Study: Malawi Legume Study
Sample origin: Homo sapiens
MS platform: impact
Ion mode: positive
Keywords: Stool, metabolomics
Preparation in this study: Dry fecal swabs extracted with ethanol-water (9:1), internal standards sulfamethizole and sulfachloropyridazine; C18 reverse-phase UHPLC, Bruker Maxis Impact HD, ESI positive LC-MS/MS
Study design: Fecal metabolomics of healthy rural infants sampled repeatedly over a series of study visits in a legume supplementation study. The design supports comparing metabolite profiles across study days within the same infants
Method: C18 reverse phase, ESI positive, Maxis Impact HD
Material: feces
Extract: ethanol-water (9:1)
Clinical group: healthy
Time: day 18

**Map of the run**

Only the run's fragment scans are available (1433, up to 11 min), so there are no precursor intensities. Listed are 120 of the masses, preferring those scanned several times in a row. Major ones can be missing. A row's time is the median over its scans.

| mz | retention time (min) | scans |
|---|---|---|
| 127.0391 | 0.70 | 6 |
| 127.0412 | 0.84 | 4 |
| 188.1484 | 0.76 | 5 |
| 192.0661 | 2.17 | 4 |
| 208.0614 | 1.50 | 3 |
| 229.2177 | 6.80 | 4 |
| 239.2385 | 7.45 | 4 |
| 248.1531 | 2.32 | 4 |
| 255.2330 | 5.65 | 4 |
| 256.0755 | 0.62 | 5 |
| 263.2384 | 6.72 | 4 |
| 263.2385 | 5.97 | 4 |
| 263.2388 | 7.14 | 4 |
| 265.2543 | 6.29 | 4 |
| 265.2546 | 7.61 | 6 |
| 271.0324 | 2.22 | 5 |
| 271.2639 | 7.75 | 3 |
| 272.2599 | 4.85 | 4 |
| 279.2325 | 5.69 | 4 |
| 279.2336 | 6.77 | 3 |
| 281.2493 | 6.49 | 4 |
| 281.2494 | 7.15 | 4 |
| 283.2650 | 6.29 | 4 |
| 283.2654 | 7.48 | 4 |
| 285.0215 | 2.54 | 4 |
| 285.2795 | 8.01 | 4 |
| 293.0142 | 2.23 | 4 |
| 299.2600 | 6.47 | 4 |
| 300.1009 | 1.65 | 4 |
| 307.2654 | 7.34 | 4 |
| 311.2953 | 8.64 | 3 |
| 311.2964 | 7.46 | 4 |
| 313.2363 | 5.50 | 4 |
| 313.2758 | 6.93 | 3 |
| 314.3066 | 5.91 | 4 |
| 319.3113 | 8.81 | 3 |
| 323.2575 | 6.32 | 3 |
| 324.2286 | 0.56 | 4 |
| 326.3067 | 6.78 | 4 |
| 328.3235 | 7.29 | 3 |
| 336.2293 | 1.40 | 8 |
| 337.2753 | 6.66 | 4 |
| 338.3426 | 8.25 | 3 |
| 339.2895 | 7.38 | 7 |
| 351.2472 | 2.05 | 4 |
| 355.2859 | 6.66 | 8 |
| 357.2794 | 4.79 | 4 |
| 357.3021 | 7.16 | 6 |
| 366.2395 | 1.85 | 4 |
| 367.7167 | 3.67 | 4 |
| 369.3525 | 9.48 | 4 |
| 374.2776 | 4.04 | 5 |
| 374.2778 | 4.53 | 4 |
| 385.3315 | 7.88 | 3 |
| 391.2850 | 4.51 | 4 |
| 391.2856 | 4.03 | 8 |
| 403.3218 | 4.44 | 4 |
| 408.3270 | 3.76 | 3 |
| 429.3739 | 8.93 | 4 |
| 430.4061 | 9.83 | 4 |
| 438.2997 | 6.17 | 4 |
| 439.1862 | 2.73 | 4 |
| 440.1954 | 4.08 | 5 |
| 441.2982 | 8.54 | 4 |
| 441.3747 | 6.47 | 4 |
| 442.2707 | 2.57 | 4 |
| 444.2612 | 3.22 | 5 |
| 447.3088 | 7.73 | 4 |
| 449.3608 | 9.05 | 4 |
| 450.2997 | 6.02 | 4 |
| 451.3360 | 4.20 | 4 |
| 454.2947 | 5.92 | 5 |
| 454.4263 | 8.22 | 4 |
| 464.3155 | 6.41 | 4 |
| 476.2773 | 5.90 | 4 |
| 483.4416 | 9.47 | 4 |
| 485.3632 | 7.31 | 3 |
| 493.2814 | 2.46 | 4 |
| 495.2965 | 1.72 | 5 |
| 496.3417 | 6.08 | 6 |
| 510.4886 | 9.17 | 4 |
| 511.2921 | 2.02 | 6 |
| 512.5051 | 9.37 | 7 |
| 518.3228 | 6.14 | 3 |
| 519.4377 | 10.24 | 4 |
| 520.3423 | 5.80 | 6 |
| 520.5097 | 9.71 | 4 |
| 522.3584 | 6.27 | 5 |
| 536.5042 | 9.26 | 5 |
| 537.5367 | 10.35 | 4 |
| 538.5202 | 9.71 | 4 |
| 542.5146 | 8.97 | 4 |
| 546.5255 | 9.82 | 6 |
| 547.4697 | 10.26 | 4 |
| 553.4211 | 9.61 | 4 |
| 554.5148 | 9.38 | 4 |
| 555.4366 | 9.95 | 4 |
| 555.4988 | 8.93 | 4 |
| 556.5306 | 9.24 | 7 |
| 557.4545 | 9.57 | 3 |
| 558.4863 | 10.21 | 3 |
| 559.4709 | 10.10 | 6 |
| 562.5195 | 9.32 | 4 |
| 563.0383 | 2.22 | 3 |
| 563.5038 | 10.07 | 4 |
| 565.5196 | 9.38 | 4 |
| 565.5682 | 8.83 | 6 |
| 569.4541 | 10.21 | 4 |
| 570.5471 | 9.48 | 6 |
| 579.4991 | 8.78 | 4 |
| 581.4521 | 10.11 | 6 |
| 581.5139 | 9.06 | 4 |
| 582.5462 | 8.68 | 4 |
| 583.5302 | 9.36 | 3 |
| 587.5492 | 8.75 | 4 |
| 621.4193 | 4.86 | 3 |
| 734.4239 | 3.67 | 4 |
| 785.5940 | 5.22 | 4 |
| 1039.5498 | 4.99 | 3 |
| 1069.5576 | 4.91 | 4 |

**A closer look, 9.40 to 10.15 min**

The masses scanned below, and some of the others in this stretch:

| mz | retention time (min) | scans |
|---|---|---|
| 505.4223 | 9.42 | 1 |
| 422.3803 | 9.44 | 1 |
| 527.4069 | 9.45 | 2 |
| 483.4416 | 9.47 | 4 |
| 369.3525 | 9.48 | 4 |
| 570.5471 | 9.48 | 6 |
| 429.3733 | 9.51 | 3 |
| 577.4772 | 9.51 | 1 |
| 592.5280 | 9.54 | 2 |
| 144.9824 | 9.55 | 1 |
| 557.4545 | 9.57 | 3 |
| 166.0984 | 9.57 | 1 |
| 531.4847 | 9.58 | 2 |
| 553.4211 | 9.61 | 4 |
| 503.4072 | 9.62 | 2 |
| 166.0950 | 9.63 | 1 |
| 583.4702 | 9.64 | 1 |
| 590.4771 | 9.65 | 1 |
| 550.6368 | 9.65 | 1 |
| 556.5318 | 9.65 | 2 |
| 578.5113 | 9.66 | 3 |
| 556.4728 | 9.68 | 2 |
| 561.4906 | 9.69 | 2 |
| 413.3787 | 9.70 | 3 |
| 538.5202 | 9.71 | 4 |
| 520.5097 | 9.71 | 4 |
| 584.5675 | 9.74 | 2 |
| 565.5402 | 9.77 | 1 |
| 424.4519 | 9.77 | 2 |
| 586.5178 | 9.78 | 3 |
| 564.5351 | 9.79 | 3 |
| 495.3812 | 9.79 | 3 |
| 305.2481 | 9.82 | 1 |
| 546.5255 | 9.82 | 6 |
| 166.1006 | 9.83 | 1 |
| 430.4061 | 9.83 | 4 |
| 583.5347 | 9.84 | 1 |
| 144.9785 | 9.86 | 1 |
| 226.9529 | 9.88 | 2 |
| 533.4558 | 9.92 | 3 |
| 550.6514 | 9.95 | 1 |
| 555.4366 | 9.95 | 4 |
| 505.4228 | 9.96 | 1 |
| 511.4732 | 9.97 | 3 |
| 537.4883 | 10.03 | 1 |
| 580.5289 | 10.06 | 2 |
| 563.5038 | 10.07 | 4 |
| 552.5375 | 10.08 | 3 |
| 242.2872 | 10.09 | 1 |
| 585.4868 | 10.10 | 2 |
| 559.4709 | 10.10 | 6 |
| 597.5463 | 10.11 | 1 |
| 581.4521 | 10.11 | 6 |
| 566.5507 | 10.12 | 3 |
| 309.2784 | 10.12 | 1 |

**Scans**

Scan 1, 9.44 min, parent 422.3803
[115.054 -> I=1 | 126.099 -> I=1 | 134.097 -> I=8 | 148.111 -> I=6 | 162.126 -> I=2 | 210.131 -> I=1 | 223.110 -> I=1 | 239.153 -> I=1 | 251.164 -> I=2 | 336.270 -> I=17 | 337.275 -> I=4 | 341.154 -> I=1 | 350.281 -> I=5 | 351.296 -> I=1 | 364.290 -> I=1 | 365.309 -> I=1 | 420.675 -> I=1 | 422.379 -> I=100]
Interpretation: Tentative composition C30H48N+.
Peak assignments: 115.054 C9H7+; 134.097 C9H12N+; 148.111 C10H14N+; 336.270 C24H34N+ (C6H14 lost); 422.379 C30H48N+ (precursor)

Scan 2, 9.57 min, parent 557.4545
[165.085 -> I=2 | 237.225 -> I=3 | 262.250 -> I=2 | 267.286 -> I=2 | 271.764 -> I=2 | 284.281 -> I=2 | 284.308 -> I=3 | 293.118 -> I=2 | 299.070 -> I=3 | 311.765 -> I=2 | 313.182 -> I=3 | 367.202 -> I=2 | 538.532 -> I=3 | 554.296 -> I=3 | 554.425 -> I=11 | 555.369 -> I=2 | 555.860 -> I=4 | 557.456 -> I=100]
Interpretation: Tentative composition C34H62NaO4+. This ion alone may not settle the call.

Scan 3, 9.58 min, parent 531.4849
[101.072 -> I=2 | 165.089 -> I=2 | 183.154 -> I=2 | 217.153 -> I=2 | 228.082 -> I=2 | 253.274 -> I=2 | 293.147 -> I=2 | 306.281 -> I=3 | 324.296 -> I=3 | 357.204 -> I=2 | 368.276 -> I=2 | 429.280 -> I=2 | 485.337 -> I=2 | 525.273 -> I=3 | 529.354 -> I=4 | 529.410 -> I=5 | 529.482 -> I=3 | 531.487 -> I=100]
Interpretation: Tentative composition C32H64N2NaO2+. This ion alone may not settle the call.

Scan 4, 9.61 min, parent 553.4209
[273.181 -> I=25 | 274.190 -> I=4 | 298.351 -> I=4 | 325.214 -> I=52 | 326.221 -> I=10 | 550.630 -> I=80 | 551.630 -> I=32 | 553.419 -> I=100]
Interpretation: Tentative composition C34H58NaO4+.

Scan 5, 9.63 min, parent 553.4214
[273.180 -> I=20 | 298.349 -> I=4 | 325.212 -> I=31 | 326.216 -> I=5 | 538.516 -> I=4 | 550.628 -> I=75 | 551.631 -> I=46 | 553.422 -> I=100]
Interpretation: Tentative composition C34H58NaO4+. This scan alone may not settle the call.

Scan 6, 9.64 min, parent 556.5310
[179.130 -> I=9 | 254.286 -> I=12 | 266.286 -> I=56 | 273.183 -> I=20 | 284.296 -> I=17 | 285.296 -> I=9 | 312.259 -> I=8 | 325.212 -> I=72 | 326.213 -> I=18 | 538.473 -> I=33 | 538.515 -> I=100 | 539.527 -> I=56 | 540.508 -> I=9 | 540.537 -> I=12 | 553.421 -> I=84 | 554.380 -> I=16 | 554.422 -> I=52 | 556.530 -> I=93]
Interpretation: Tentative composition C34H70NO4+.

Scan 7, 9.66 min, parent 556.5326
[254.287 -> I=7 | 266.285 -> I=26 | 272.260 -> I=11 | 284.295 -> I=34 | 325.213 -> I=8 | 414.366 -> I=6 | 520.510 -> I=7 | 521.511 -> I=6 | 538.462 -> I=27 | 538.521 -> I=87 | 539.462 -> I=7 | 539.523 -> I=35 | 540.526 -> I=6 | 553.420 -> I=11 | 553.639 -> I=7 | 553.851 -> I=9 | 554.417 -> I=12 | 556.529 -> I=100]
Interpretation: Tentatively the lipid Cer 34:0;O3 (C34H69NO4, [M+H]+).
Peak assignments: 254.287 C17H36N+; 266.285 C18H36N+; 272.260 C16H34NO2+; 284.295 C18H38NO+; 520.510 C34H66NO2+ (2 H2O lost); 538.521 C34H68NO3+ (H2O lost); 556.529 C34H70NO4+ (precursor)

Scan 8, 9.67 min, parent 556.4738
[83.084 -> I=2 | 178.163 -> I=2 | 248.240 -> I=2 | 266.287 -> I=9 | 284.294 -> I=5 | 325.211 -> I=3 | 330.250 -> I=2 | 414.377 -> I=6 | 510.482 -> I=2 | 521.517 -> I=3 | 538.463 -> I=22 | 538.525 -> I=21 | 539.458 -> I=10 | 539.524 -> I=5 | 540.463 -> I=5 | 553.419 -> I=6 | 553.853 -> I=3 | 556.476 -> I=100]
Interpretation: Tentatively the lipid Cer 36:6;O2 (C36H61NO3, [M+H]+).

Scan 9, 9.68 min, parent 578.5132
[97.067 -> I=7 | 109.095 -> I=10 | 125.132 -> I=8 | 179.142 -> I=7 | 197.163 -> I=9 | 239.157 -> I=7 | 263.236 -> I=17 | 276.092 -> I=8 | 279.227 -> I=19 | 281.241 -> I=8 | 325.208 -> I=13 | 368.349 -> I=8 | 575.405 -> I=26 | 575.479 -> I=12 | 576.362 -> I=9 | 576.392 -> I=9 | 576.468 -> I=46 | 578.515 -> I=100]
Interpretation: Comes out with scan 7, and together they fit one molecule, C34H69NO4, as [M+H]+ there and [M+Na]+ here. Without that clue: Tentative composition C36H68NO4+. This ion alone may not settle the call.

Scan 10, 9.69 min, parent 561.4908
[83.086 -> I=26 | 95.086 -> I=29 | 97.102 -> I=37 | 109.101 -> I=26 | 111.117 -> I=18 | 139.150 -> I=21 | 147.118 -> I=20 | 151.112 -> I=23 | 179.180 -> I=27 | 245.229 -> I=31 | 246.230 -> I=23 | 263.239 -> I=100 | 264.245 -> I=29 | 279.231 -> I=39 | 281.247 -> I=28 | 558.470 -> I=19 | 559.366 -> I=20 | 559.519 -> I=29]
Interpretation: Tentative composition C34H66NaO4+. This ion alone may not settle the call.
Peak assignments: 83.086 C6H11+; 95.086 C7H11+; 97.102 C7H13+; 111.117 C8H15+; 139.150 C10H19+; 147.118 C11H15+; 179.180 C13H23+; 245.229 C18H29+; 263.239 C18H31O+

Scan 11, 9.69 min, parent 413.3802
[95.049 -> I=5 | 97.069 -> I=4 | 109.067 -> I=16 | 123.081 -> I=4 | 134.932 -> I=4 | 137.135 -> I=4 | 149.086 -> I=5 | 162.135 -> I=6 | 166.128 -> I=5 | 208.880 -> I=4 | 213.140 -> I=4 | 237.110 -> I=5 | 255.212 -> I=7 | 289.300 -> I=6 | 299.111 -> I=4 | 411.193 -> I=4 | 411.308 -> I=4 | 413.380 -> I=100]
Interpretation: Tentative composition C29H49O+. This scan alone may not settle the call.

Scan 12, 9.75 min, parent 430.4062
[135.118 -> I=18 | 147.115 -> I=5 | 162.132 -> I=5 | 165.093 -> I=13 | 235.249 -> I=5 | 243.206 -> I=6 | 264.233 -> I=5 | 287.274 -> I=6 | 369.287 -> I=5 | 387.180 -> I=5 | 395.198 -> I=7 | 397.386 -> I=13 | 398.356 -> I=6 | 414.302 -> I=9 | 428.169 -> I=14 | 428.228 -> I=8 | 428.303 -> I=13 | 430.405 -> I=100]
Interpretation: By mass alone: 135.118 C10H15+.

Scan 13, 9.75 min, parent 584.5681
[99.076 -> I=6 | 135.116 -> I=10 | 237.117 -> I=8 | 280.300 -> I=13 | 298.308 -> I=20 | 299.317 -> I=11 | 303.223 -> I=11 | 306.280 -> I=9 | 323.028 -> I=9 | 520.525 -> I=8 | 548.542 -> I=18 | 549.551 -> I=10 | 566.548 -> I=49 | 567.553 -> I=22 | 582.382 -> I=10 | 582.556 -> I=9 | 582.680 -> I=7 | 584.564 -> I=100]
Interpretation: The ion is C36H74NO4+. This scan alone may not settle the call.

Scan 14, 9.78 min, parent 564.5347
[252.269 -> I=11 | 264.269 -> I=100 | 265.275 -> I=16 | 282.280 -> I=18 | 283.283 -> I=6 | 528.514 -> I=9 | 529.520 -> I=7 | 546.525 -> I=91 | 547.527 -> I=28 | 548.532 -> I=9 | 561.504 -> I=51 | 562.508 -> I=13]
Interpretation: Cer 18:1;O2/18:1, C36H69NO3, [M+H]+; ceramide by its class-specific fragments.
Peak assignments: 252.269 C17H34N+; 264.269 C18H34N+; 282.280 C18H36NO+; 528.514 C36H66NO+ (2 H2O lost); 546.525 C36H68NO2+ (H2O lost)

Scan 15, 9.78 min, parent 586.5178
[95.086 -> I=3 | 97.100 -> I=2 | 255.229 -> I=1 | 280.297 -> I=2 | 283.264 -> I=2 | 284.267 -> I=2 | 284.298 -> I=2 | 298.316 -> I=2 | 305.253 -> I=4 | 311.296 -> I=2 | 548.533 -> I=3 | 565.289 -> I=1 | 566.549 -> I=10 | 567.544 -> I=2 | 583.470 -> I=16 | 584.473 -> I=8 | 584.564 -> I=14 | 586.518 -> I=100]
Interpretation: Appears at about the same time as scan 14, and the two masses fit one molecule, C36H69NO3, as [M+H]+ there and [M+Na]+ here. The ion is then C36H69NNaO3+.

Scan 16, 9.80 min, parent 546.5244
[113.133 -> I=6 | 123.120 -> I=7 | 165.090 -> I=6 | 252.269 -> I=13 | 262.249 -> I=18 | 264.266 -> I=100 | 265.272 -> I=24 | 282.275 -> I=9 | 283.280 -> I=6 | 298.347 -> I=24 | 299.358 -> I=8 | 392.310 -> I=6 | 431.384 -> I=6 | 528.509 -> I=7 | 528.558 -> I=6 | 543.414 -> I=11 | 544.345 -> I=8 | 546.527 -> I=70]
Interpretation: Appears at about the same time as scan 14, and together they fit one molecule, C36H69NO3, as [M+H]+ there and [M+H-H2O]+ here. That would make the ion C36H68NO2+.

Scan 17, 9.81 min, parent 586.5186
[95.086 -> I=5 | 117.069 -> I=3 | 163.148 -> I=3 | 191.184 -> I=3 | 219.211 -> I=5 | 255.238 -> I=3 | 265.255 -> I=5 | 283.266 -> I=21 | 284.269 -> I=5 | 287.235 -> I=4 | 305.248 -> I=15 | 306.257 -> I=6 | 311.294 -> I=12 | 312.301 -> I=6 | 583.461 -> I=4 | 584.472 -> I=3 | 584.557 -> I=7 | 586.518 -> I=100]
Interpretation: Elutes with scan 14, and the two masses fit one molecule, C36H69NO3, as [M+H]+ there and [M+Na]+ here. Tentatively the lipid Cer 36:2;O2 (C36H69NO3, [M+Na]+). This ion alone may not settle the call.
Peak assignments: 95.086 C7H11+; 265.255 C18H33O+; 283.266 C18H35O2+; 311.294 C20H39O2+; 586.518 C36H69NNaO3+ (precursor)

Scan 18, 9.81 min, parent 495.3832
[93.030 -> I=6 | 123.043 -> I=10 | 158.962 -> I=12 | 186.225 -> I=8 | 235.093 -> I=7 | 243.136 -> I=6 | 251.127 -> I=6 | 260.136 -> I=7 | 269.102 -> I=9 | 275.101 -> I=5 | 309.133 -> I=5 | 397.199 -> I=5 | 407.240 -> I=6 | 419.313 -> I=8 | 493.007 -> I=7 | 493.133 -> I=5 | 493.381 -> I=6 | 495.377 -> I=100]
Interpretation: Tentative composition C31H52NaO3+. This ion alone may not settle the call.

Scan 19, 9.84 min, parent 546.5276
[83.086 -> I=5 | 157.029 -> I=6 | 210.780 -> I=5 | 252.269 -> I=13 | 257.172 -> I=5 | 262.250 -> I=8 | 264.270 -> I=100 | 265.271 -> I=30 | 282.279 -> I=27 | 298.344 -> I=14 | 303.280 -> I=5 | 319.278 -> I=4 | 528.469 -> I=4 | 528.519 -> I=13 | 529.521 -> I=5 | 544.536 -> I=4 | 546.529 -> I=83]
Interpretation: Appears at about the same time as scan 14, and together they fit one molecule, C36H69NO3, as [M+H]+ there and [M+H-H2O]+ here. The ion is then C36H68NO2+.
Peak assignments: 83.086 C6H11+; 252.269 C17H34N+; 264.270 C18H34N+; 282.279 C18H36NO+; 528.519 C36H66NO+ (H2O lost); 546.529 C36H68NO2+ (precursor)

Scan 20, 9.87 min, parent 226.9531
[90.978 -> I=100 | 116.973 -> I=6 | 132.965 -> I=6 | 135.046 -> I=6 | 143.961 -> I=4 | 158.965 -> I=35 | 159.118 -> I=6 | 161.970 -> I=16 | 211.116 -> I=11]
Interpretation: Likely salt cluster ion.

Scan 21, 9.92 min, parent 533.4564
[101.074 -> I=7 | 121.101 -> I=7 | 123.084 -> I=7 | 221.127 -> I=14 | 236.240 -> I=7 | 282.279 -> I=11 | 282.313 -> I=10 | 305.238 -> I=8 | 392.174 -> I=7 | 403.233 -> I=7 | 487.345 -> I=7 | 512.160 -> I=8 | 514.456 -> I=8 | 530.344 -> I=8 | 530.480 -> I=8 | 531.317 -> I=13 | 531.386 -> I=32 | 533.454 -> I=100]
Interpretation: The ion is C32H62NaO4+. This ion alone may not settle the call.

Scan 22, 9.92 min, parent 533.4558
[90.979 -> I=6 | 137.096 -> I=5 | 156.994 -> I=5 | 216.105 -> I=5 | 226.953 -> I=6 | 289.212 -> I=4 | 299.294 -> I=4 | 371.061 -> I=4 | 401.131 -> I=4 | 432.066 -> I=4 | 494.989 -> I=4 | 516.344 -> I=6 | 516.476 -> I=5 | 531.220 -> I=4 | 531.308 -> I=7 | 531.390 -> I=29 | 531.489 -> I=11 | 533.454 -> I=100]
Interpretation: Tentative composition C32H62NaO4+. This ion alone may not settle the call.

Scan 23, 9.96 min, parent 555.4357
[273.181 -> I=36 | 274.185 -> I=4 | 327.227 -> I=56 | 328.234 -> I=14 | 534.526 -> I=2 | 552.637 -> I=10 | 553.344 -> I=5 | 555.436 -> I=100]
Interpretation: Tentative formulas, best first: C31H59N2O6+ 0.13.

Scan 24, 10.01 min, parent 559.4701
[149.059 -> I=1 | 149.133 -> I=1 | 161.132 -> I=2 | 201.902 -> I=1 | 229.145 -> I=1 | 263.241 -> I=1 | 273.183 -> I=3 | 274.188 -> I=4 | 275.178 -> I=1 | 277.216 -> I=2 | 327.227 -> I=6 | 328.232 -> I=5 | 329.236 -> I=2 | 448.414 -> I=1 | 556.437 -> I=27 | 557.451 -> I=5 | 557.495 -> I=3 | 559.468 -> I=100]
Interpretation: Tentative composition C36H63O4+. This scan alone may not settle the call.

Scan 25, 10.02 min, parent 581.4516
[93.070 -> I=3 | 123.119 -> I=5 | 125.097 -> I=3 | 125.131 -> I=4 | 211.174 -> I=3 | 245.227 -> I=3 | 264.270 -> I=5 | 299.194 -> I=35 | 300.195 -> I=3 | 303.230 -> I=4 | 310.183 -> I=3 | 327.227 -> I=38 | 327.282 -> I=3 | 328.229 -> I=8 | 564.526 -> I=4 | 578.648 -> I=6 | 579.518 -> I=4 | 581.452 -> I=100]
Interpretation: Tentative composition C36H62NaO4+. This scan alone may not settle the call.

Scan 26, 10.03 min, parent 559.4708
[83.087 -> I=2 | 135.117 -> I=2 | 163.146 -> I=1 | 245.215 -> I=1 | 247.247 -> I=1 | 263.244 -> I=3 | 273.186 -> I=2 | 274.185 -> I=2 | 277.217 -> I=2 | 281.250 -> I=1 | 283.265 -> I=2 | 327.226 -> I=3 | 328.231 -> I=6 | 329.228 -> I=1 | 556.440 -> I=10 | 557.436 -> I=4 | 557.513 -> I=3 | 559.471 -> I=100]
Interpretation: Tentative composition C36H63O4+. This scan alone may not settle the call.

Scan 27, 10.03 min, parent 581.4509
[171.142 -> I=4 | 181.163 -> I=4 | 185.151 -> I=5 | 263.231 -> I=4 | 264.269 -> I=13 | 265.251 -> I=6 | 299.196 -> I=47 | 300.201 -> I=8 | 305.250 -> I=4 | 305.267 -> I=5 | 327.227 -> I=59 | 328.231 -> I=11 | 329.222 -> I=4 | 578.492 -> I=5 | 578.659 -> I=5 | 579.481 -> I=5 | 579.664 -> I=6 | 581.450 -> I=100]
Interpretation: Tentative composition C36H62NaO4+. This scan alone may not settle the call.
Ranked candidates for C36H62O4 [M+Na]+: 0.05 CCCCCC=CCC=CCC=CCC=CCCCC(=O)OC(CCCCCCCCCCCCC)CC(=O)O; 0.05 CCCCCC=CCC=CCC=CCC=CCCCC(=O)OC(CCCCCCCCCCCCCC)C(=O)O; 0.04 CCCCCC=CCC=CCC=CCC=CCCCC(=O)OC(CCCCCCCC)CCCCCCC(=O)O; 0.03 CCCCCC=CCC=CCC=CCC=CCCCC(=O)OC(CCCCCCCCC)CCCCCC(=O)O; 0.03 CCCCCC=CCC=CCC=CCC=CCCCC(=O)OC(CCCCC)CCCCCCCCCC(=O)O; 0.80 something else
Peak assignments: 299.196 C18H28NaO2+; 305.250 C20H33O2+; 305.267 C17H37O4+; 327.227 C20H32NaO2+; 581.450 C36H62NaO4+ (precursor)

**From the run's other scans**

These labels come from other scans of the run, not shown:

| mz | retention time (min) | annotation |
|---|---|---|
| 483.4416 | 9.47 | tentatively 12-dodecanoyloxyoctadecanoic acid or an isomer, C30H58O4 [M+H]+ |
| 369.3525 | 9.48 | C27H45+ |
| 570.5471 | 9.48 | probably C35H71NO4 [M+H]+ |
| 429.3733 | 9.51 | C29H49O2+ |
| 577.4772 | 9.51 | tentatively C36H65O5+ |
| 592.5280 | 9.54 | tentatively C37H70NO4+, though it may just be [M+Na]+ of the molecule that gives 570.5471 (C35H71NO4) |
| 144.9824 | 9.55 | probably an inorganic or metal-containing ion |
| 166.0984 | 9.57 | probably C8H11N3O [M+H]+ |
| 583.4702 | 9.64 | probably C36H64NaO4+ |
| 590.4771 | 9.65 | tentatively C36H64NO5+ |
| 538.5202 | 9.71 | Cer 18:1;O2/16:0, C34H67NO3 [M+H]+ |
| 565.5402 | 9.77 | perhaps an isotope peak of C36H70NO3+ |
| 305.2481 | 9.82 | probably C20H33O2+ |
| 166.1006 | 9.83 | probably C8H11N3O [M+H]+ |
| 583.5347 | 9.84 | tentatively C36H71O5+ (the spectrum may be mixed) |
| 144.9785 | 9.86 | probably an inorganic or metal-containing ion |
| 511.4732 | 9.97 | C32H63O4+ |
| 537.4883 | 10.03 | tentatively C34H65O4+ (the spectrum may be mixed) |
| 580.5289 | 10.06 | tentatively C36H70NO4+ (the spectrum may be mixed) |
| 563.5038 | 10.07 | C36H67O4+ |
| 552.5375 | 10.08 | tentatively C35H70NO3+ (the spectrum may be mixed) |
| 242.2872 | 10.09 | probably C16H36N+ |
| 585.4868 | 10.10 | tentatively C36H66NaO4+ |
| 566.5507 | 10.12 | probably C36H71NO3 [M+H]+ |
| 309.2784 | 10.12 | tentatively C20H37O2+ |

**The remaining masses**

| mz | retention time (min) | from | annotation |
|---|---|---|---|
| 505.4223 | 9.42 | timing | probably [M+Na]+ of the molecule that gives 483.4416 (tentatively 12-dodecanoyloxyoctadecanoic acid or an isomer) |
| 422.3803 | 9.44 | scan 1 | tentatively C30H48N+ |
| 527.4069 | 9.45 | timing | probably [M+2Na-H]+ of the molecule that gives 483.4416 (tentatively 12-dodecanoyloxyoctadecanoic acid or an isomer) |
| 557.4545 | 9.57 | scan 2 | tentatively C34H62NaO4+ |
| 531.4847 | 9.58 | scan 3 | tentatively C32H64N2NaO2+ |
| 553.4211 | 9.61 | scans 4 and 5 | tentatively C34H58NaO4+ |
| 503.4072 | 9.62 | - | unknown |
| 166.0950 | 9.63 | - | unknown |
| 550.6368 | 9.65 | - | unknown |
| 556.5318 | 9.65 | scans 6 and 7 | tentatively Cer 34:0;O3, C34H69NO4 [M+H]+ |
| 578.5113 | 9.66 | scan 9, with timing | tentatively C36H68NO4+, though it may just be [M+Na]+ of the molecule that gives 556.5318 (tentatively Cer 34:0;O3) |
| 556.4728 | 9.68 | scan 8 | tentatively Cer 36:6;O2, C36H61NO3 [M+H]+ |
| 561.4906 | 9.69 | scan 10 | tentatively C34H66NaO4+ |
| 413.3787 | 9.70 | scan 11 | tentatively C29H49O+ |
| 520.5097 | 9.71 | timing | probably [M+H-H2O]+ of the molecule that gives 538.5202 (Cer 18:1;O2/16:0) |
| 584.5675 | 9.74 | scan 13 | probably C36H74NO4+ |
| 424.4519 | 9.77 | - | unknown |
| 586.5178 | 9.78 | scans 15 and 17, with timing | probably [M+Na]+ of the molecule that gives 564.5351 (Cer 18:1;O2/18:1) |
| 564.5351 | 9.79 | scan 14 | Cer 18:1;O2/18:1, C36H69NO3 [M+H]+ |
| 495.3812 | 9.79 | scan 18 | tentatively C31H52NaO3+ |
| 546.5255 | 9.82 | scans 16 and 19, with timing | probably [M+H-H2O]+ of the molecule that gives 564.5351 (Cer 18:1;O2/18:1) |
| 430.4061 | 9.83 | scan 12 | unknown |
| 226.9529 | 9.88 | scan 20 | probably a salt cluster ion |
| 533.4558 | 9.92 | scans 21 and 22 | probably C32H62NaO4+ |
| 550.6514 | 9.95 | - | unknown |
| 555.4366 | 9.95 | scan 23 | unknown |
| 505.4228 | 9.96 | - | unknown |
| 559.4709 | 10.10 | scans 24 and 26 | tentatively C36H63O4+ |
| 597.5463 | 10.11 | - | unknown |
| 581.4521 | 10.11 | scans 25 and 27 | tentatively C36H62NaO4+ |

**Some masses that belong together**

- At 9.47 min, 3 masses probably come from one molecule, tentatively 12-dodecanoyloxyoctadecanoic acid or an isomer (C30H58O4): 483.4416 [M+H]+, 505.4223 [M+Na]+ and 527.4069 [M+2Na-H]+.
- At 9.71 min, 2 masses probably come from one molecule, Cer 18:1;O2/16:0 (C34H67NO3): 538.5202 [M+H]+ and 520.5097 [M+H-H2O]+.
- At 9.79 min, 3 masses probably come from one molecule, Cer 18:1;O2/18:1 (C36H69NO3): 564.5351 [M+H]+, 586.5178 [M+Na]+ and 546.5255 [M+H-H2O]+.